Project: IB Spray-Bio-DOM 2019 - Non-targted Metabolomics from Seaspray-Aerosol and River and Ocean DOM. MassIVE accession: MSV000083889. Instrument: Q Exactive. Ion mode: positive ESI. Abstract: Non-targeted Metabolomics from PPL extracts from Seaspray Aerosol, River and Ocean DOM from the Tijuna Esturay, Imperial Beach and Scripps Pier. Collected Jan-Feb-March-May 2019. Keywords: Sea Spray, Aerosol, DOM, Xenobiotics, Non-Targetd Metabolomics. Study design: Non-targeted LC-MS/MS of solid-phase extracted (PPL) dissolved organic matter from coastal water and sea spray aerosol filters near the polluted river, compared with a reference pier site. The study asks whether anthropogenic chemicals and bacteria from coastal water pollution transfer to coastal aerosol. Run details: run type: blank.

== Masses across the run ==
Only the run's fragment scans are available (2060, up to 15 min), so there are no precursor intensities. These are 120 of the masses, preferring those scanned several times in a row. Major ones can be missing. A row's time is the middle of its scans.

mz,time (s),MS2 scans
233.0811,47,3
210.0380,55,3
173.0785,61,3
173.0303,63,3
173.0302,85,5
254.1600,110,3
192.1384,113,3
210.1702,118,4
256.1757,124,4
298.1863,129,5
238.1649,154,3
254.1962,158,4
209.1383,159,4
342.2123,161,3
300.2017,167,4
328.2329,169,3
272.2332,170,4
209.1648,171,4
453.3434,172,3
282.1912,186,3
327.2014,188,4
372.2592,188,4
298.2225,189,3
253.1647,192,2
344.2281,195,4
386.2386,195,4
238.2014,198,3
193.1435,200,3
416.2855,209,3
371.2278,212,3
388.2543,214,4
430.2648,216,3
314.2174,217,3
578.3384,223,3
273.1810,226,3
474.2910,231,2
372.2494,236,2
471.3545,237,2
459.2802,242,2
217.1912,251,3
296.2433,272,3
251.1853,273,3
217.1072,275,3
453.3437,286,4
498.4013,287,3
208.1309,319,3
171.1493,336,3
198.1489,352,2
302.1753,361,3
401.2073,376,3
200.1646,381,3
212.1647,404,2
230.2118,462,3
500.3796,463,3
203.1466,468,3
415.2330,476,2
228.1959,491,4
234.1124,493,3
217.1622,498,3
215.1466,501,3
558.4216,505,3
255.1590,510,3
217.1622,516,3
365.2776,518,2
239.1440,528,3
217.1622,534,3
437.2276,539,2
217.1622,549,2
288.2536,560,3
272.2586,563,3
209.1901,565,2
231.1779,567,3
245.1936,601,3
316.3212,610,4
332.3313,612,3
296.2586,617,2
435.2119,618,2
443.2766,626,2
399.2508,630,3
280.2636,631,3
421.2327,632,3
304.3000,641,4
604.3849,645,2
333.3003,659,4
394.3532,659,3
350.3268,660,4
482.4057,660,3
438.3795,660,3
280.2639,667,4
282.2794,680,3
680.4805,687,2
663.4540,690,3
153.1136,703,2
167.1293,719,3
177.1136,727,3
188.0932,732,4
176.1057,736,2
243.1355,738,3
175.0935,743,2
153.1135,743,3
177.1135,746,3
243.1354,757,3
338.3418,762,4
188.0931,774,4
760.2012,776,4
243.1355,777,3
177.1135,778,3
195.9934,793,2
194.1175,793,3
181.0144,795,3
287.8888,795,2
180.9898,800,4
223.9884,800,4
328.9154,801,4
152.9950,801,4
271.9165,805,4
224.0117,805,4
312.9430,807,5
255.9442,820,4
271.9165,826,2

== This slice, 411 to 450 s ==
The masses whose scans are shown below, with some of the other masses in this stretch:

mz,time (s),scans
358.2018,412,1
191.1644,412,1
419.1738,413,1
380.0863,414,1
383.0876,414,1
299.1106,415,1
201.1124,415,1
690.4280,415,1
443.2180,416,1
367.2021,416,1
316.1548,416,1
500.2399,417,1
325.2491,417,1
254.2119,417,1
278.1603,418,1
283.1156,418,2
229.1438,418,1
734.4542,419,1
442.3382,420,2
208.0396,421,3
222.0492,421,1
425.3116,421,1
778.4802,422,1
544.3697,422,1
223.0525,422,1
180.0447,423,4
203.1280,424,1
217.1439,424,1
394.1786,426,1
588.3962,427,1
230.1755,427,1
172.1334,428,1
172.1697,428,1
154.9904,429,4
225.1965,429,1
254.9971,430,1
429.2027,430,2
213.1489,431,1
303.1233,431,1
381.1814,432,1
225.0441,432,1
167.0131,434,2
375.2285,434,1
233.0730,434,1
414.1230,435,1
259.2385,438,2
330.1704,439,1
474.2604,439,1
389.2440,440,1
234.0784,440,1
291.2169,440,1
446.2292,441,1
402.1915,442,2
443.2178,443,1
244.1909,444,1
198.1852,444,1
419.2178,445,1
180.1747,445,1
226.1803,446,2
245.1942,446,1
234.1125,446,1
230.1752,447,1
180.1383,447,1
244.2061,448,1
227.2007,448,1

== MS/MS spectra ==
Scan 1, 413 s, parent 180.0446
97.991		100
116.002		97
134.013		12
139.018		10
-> Likely calcium adduct ion: CaC6H10N3O+.

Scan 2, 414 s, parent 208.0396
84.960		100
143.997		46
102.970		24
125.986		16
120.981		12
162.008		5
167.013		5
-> Likely calcium adduct ion: CaC7H10N3O2+.

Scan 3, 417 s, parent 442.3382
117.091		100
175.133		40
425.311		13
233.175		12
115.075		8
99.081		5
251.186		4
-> [M+NH4]+ of C21H44O8; best candidate, uncertain: PPG (7), CC(O)COC(C)COC(C)COC(C)COC(C)COC(C)COC(C)CO. Class: Organooxygen compounds.
Peaks: 99.081 C6H11O+ | 115.075 C6H11O2+ | 117.091 C6H13O2+ | 175.133 C9H19O3+ | 233.175 C12H25O4+ | 251.186 C12H27O5+ (loss of C9H21NO3) | 425.311 C21H45O8+ (loss of NH3)
Chance of each structure for C21H44O8 [M+NH4]+: PPG (7), CC(O)COC(C)COC(C)COC(C)COC(C)COC(C)COC(C)CO 0.67 | CC(O)COCC(C)OCC(C)OCC(C)OCC(C)OCC(C)OCC(C)O 0.04 | other 0.29

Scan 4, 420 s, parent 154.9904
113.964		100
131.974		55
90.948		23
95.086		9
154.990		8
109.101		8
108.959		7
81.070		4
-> Likely iron adduct ion: FeC4H7N2O+.

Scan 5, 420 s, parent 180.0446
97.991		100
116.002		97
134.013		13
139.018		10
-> Likely calcium adduct ion: CaC6H10N3O+.

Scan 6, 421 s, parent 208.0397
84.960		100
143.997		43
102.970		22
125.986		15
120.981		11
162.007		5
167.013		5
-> Likely calcium adduct ion: CaC7H10N3O2+.

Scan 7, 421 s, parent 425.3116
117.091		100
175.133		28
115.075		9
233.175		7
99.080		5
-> Comes out with scan 3, and the two masses fit one molecule, C21H44O8, as [M+NH4]+ there and [M+H]+ here. [M+H]+ of C21H44O8; best candidate, uncertain: PPG (7), CC(O)COC(C)COC(C)COC(C)COC(C)COC(C)COC(C)CO. Class: Organooxygen compounds.
Peaks: 99.080 C6H11O+ | 115.075 C6H11O2+ | 117.091 C6H13O2+ | 175.133 C9H19O3+ | 233.175 C12H25O4+ (loss of C9H20O4)
Chance of each structure for C21H44O8 [M+H]+: PPG (7), CC(O)COC(C)COC(C)COC(C)COC(C)COC(C)COC(C)CO 0.57 | CC(O)COCC(C)OCC(C)OCC(C)OCC(C)OCC(C)OCC(C)O 0.07 | OCCCOCCCOCCCOCCCOCCCOCCCOCCCO 0.06 | other 0.30

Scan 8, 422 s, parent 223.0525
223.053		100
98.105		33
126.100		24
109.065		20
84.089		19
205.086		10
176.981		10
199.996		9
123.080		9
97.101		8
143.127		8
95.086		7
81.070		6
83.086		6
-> Tentative composition C8H17BrNO+. The selected precursor is its M+1 isotope peak.

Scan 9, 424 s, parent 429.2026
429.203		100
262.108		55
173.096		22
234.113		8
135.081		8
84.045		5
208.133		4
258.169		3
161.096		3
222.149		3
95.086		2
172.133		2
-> Small ions: 135.081 C9H11O+, 84.045 C4H6NO+.

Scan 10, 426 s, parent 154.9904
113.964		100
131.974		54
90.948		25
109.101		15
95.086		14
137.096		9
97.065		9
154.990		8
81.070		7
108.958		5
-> Likely iron adduct ion: FeC4H7N2O+.

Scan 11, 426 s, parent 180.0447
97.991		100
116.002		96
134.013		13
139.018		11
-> Likely calcium adduct ion: CaC6H10N3O+.

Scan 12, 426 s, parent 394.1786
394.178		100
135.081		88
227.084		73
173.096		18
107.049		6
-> Likely Bisphenol A (3-chloro-2-hydroxypropyl) glycidyl ether, CC(C)(c1ccc(OCC(O)CCl)cc1)c1ccc(OCC2CO2)cc1 (C21H25ClO4, [M+NH4]+). Class: Benzene and substituted derivatives.
Peaks: 107.049 C7H7O+ | 135.081 C9H11O+ | 173.096 C12H13O+ | 227.084 C12H16ClO2+ (loss of C9H13NO2) | 394.178 C21H29ClNO4+ precursor
Chance of each structure for C21H25ClO4 [M+NH4]+: Bisphenol A (3-chloro-2-hydroxypropyl) glycidyl ether, CC(C)(c1ccc(OCC(O)CCl)cc1)c1ccc(OCC2CO2)cc1 0.80 | CC(C)(c1ccc(OCC(Cl)CO)cc1)c1ccc(OCC2CO2)cc1 0.03 | other 0.17

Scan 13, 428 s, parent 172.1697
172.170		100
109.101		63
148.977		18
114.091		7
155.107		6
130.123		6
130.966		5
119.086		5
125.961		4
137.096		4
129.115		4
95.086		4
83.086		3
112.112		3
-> C10H22NO+; most likely C10H21NO as [M+H]+. No structure assigned.
Peaks: 83.086 C6H11+ (loss of C4H11NO) | 95.086 C7H11+ | 109.101 C8H13+ | 112.112 C7H14N+ (loss of C3H8O) | 114.091 C6H12NO+ (loss of C4H10) | 130.123 C7H16NO+ (loss of C3H6) | 172.170 C10H22NO+ precursor

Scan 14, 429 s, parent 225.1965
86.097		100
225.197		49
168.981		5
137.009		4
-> Tentative composition C13H25N2O+.
Peaks: 86.097 C5H12N+ (loss of C8H13NO) | 225.197 C13H25N2O+ precursor

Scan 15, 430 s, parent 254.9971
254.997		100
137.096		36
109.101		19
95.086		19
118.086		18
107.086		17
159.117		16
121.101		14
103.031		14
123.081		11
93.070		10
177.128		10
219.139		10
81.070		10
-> No annotation.

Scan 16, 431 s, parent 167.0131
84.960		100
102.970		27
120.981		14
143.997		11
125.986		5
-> Reads as inorganic or metal-containing ion.

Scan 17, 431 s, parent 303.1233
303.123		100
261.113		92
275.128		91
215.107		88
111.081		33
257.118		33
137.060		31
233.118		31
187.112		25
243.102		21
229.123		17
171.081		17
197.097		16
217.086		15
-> The ion is C17H19O5+.
Peaks: 111.081 C7H11O+ (loss of C10H8O4) | 137.060 C8H9O2+ (loss of C9H10O3) | 171.081 C12H11O+ (loss of C5H8O4) | 187.112 C13H15O+ (loss of C4H4O4) | 197.097 C14H13O+ (loss of C3H6O4) | 215.107 C14H15O2+ (loss of C3H4O3) | 217.086 C13H13O3+ (loss of C4H6O2) | 229.123 C15H17O2+ (loss of C2H2O3) | 233.118 C14H17O3+ (loss of C3H2O2) | 243.102 C15H15O3+ (loss of C2H4O2) | 257.118 C16H17O3+ (loss of CH2O2) | 261.113 C15H17O4+ (loss of C2H2O) | 275.128 C16H19O4+ (loss of CO) | 303.123 C17H19O5+ precursor

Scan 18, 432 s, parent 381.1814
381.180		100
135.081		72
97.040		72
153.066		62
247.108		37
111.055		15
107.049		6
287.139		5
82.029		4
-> C22H25N2O4+; most likely C22H24N2O4 as [M+H]+. No structure assigned. Class: Benzene and substituted derivatives.
Peaks: 82.029 C4H4NO+ | 97.040 C4H5N2O+ | 107.049 C7H7O+ | 111.055 C5H7N2O+ | 135.081 C9H11O+ | 153.066 C7H9N2O2+ | 247.108 C13H15N2O3+ (loss of C9H10O) | 287.139 C16H19N2O3+ (loss of C6H6O) | 381.180 C22H25N2O4+ precursor

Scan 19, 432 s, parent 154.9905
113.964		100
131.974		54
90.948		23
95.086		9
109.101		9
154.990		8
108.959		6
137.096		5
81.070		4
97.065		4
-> Likely iron adduct ion: FeC4H7N2O+.

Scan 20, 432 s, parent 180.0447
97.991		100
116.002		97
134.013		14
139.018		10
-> Likely calcium adduct ion: CaC6H10N3O+.

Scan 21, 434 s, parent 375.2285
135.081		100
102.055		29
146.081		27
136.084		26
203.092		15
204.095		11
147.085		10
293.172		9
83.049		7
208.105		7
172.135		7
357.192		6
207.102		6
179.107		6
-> Formula candidates: C21H31N2O4+, score 0.35. Small ions: 146.081 C6H12NO3+, 135.081 C9H11O+, 102.055 C4H8NO2+, 83.049 C5H7O+.

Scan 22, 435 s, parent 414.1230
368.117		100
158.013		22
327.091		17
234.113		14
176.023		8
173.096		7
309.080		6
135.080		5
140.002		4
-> Neutral losses: CH2O2 to 368.117. Small ions: 135.080 C9H11O+.

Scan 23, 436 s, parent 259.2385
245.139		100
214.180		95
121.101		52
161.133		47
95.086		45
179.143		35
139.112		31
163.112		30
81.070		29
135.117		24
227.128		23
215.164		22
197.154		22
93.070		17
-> Neutral losses: C2H7N to 214.180. Small ions: 95.086 C7H11+, 81.070 C6H9+.

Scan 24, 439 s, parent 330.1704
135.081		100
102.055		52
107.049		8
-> The ion is C19H24NO4+. Class: Benzene and substituted derivatives.
Peaks: 102.055 C4H8NO2+ | 107.049 C7H7O+ | 135.081 C9H11O+ (loss of C10H13NO3)

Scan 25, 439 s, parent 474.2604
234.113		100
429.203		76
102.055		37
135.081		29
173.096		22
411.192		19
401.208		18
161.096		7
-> Tentative composition C25H36N3O6+. Class: Benzene and substituted derivatives.
Peaks: 102.055 C4H8NO2+ | 135.081 C9H11O+ | 161.096 C11H13O+ | 173.096 C12H13O+ | 234.113 C13H16NO3+ | 401.208 C22H29N2O5+ (loss of C3H7NO) | 411.192 C23H27N2O5+ | 429.203 C23H29N2O6+ (loss of C2H7N)

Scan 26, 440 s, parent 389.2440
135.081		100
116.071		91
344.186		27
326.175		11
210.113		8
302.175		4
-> C22H33N2O4+; most likely C22H29NO4 as [M+NH4]+. No structure assigned. Class: Benzene and substituted derivatives.
Peaks: 116.071 C5H10NO2+ | 135.081 C9H11O+ | 210.113 C11H16NO3+ (loss of C11H17NO) | 302.175 C18H24NO3+ (loss of C4H9NO) | 326.175 C20H24NO3+ | 344.186 C20H26NO4+ (loss of C2H7N)

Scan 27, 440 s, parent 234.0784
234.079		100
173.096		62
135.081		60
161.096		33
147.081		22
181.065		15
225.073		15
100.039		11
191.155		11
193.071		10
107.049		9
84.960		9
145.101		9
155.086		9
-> Small ions: 155.086 C12H11+, 145.101 C11H13+, 100.039 C4H6NO2+.

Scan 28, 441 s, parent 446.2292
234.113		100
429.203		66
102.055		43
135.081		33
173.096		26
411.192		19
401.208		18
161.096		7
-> The ion is C23H32N3O6+.
Peaks: 102.055 C4H8NO2+ | 135.081 C9H11O+ | 161.096 C11H13O+ | 173.096 C12H13O+ | 234.113 C13H16NO3+ | 401.208 C22H29N2O5+ (loss of CH3NO) | 411.192 C23H27N2O5+ (loss of H2O + NH3) | 429.203 C23H29N2O6+ (loss of NH3)

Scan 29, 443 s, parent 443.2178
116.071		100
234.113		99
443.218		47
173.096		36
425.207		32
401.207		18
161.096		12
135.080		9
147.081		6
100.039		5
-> The ion is C24H31N2O6+. Class: Benzene and substituted derivatives.
Peaks: 100.039 C4H6NO2+ | 116.071 C5H10NO2+ | 135.080 C9H11O+ | 147.081 C10H11O+ | 161.096 C11H13O+ | 173.096 C12H13O+ | 234.113 C13H16NO3+ | 401.207 C22H29N2O5+ (loss of C2H2O) | 425.207 C24H29N2O5+ (loss of H2O) | 443.218 C24H31N2O6+ precursor

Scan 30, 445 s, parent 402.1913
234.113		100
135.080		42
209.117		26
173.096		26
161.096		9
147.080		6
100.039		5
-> The ion is C22H28NO6+. Class: Benzene and substituted derivatives.
Peaks: 100.039 C4H6NO2+ | 135.080 C9H11O+ | 147.080 C10H11O+ | 161.096 C11H13O+ | 173.096 C12H13O+ | 209.117 C12H17O3+ (loss of C10H11NO3) | 234.113 C13H16NO3+ (loss of C9H12O3)

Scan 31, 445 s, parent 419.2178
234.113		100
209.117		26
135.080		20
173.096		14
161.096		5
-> C22H31N2O6+; most likely C22H27NO6 as [M+NH4]+. No structure assigned. Class: Benzene and substituted derivatives.
Peaks: 135.080 C9H11O+ | 161.096 C11H13O+ | 173.096 C12H13O+ | 209.117 C12H17O3+ | 234.113 C13H16NO3+ (loss of C9H15NO3)
Chance of each structure for C22H27NO6 [M+NH4]+: CC(C)(c1ccc(OCC(O)CO)cc1)c1ccc(OCC2CNC(=O)O2)cc1 (in silico) 0.19 | other 0.81

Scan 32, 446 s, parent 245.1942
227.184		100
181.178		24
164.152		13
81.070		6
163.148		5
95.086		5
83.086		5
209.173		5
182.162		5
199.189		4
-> The ion is C13H26NO3+. The selected precursor is its M+1 isotope peak.

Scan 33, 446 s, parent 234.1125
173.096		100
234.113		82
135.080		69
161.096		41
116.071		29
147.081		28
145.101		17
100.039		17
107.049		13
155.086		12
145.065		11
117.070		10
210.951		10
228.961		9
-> The ion is C13H16NO3+. Class: Phenol ethers.
Peaks: 100.039 C4H6NO2+ (loss of C9H10O) | 107.049 C7H7O+ (loss of C6H9NO2) | 116.071 C5H10NO2+ (loss of C8H6O) | 117.070 C9H9+ (loss of C4H7NO3) | 135.080 C9H11O+ (loss of C4H5NO2) | 145.065 C10H9O+ (loss of C3H7NO2) | 145.101 C11H13+ (loss of C2H3NO3) | 147.081 C10H11O+ (loss of C3H5NO2) | 155.086 C12H11+ (loss of CH5NO3) | 161.096 C11H13O+ (loss of C2H3NO2) | 173.096 C12H13O+ (loss of CH3NO2) | 234.113 C13H16NO3+ precursor

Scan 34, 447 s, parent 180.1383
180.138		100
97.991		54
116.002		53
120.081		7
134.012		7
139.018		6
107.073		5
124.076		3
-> Tentative composition C11H18NO+. Another ion of the same compound would help confirm this. Some main peaks are unassigned, so the spectrum may be mixed.

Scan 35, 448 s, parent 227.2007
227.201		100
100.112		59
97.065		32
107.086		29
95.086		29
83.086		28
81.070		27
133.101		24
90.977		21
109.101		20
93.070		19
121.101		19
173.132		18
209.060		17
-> C14H27O2+; most likely C14H26O2 as [M+H]+. No structure assigned.
Peaks: 81.070 C6H9+ (loss of C8H18O2) | 83.086 C6H11+ (loss of C8H16O2) | 93.070 C7H9+ | 95.086 C7H11+ (loss of C7H16O2) | 97.065 C6H9O+ (loss of C8H18O) | 107.086 C8H11+ | 109.101 C8H13+ (loss of C6H14O2) | 121.101 C9H13+ | 227.201 C14H27O2+ precursor

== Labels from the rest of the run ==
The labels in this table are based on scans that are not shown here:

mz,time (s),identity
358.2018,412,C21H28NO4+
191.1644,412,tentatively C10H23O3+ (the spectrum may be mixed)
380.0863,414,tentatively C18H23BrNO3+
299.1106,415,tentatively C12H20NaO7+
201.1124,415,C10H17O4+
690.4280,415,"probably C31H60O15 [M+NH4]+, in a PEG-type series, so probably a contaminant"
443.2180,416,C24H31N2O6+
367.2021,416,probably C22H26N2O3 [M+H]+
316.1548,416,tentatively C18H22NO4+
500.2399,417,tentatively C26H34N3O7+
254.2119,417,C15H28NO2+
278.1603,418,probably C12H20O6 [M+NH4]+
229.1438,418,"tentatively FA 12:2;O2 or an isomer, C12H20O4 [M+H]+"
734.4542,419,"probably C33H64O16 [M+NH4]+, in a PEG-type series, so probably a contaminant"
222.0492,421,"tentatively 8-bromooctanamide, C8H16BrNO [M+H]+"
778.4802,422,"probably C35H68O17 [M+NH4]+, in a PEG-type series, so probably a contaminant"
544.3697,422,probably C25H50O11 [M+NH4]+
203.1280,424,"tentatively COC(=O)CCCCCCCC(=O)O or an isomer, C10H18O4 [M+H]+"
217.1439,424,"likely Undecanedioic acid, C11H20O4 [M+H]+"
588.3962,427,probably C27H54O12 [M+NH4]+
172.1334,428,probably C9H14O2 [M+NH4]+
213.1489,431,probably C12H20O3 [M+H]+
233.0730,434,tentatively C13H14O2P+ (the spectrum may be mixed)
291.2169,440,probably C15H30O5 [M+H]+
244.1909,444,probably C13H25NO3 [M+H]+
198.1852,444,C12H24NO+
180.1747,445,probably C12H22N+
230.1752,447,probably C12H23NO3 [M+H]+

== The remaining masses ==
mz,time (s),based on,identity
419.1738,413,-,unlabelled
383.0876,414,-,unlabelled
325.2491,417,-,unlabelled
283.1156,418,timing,probably [M+Na]+ of the molecule that gives 278.1603 (C12H20O6)
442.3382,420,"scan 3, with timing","probably [M+NH4]+ of the molecule that gives 425.3116 (tentatively PPG (7)), usually a lab contaminant"
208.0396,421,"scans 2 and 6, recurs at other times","probably a calcium adduct ion (perhaps background, or a peak's tail)"
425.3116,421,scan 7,"tentatively PPG (7), C21H44O8 [M+H]+, usually a lab contaminant"
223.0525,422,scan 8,perhaps an isotope peak of C8H17BrNO+
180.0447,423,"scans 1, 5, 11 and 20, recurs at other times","probably a calcium adduct ion (perhaps background, or a peak's tail)"
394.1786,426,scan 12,"likely Bisphenol A (3-chloro-2-hydroxypropyl) glycidyl ether, C21H25ClO4 [M+NH4]+, usually a lab contaminant"
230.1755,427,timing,probably [M+NH4]+ of the molecule that gives 213.1489 (C12H20O3)
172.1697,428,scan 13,probably C10H21NO [M+H]+
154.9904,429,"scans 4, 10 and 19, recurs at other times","probably an iron adduct ion (perhaps background, or a peak's tail)"
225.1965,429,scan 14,tentatively C13H25N2O+
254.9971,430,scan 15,unlabelled
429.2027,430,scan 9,unlabelled
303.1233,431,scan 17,C17H19O5+
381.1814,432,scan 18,probably C22H24N2O4 [M+H]+
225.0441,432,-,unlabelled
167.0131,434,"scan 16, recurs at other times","probably an inorganic or metal-containing ion (perhaps background, or a peak's tail)"
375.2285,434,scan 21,unlabelled
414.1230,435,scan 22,unlabelled
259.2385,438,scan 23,unlabelled
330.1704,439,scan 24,C19H24NO4+
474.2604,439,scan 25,tentatively C25H36N3O6+
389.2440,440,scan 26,probably C22H29NO4 [M+NH4]+
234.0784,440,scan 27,unlabelled
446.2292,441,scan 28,C23H32N3O6+
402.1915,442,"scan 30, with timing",probably [M+H]+ of the molecule that gives 419.2178 (C22H27NO6)
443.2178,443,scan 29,C24H31N2O6+
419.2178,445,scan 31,probably C22H27NO6 [M+NH4]+
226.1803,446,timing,probably [M+H-H2O]+ of the molecule that gives 244.1909 (C13H25NO3)
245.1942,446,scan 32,perhaps an isotope peak of C13H26NO3+
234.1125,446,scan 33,C13H16NO3+
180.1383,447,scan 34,tentatively C11H18NO+ (the spectrum may be mixed)
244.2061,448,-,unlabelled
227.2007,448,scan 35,probably C14H26O2 [M+H]+

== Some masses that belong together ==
- At 418 s, 2 masses probably come from one molecule, C12H20O6: 278.1603 [M+NH4]+ and 283.1156 [M+Na]+.
- At 421 s, 2 masses probably come from one molecule, tentatively PPG (7) (C21H44O8), usually a lab contaminant: 425.3116 [M+H]+ and 442.3382 [M+NH4]+.
- At 431 s, 2 masses probably come from one molecule, C12H20O3: 213.1489 [M+H]+ and 230.1755 [M+NH4]+.
- At 444 s, 2 masses probably come from one molecule, C13H25NO3: 244.1909 [M+H]+ and 226.1803 [M+H-H2O]+.
- At 445 s, 2 masses probably come from one molecule, C22H27NO6: 419.2178 [M+NH4]+ and 402.1915 [M+H]+.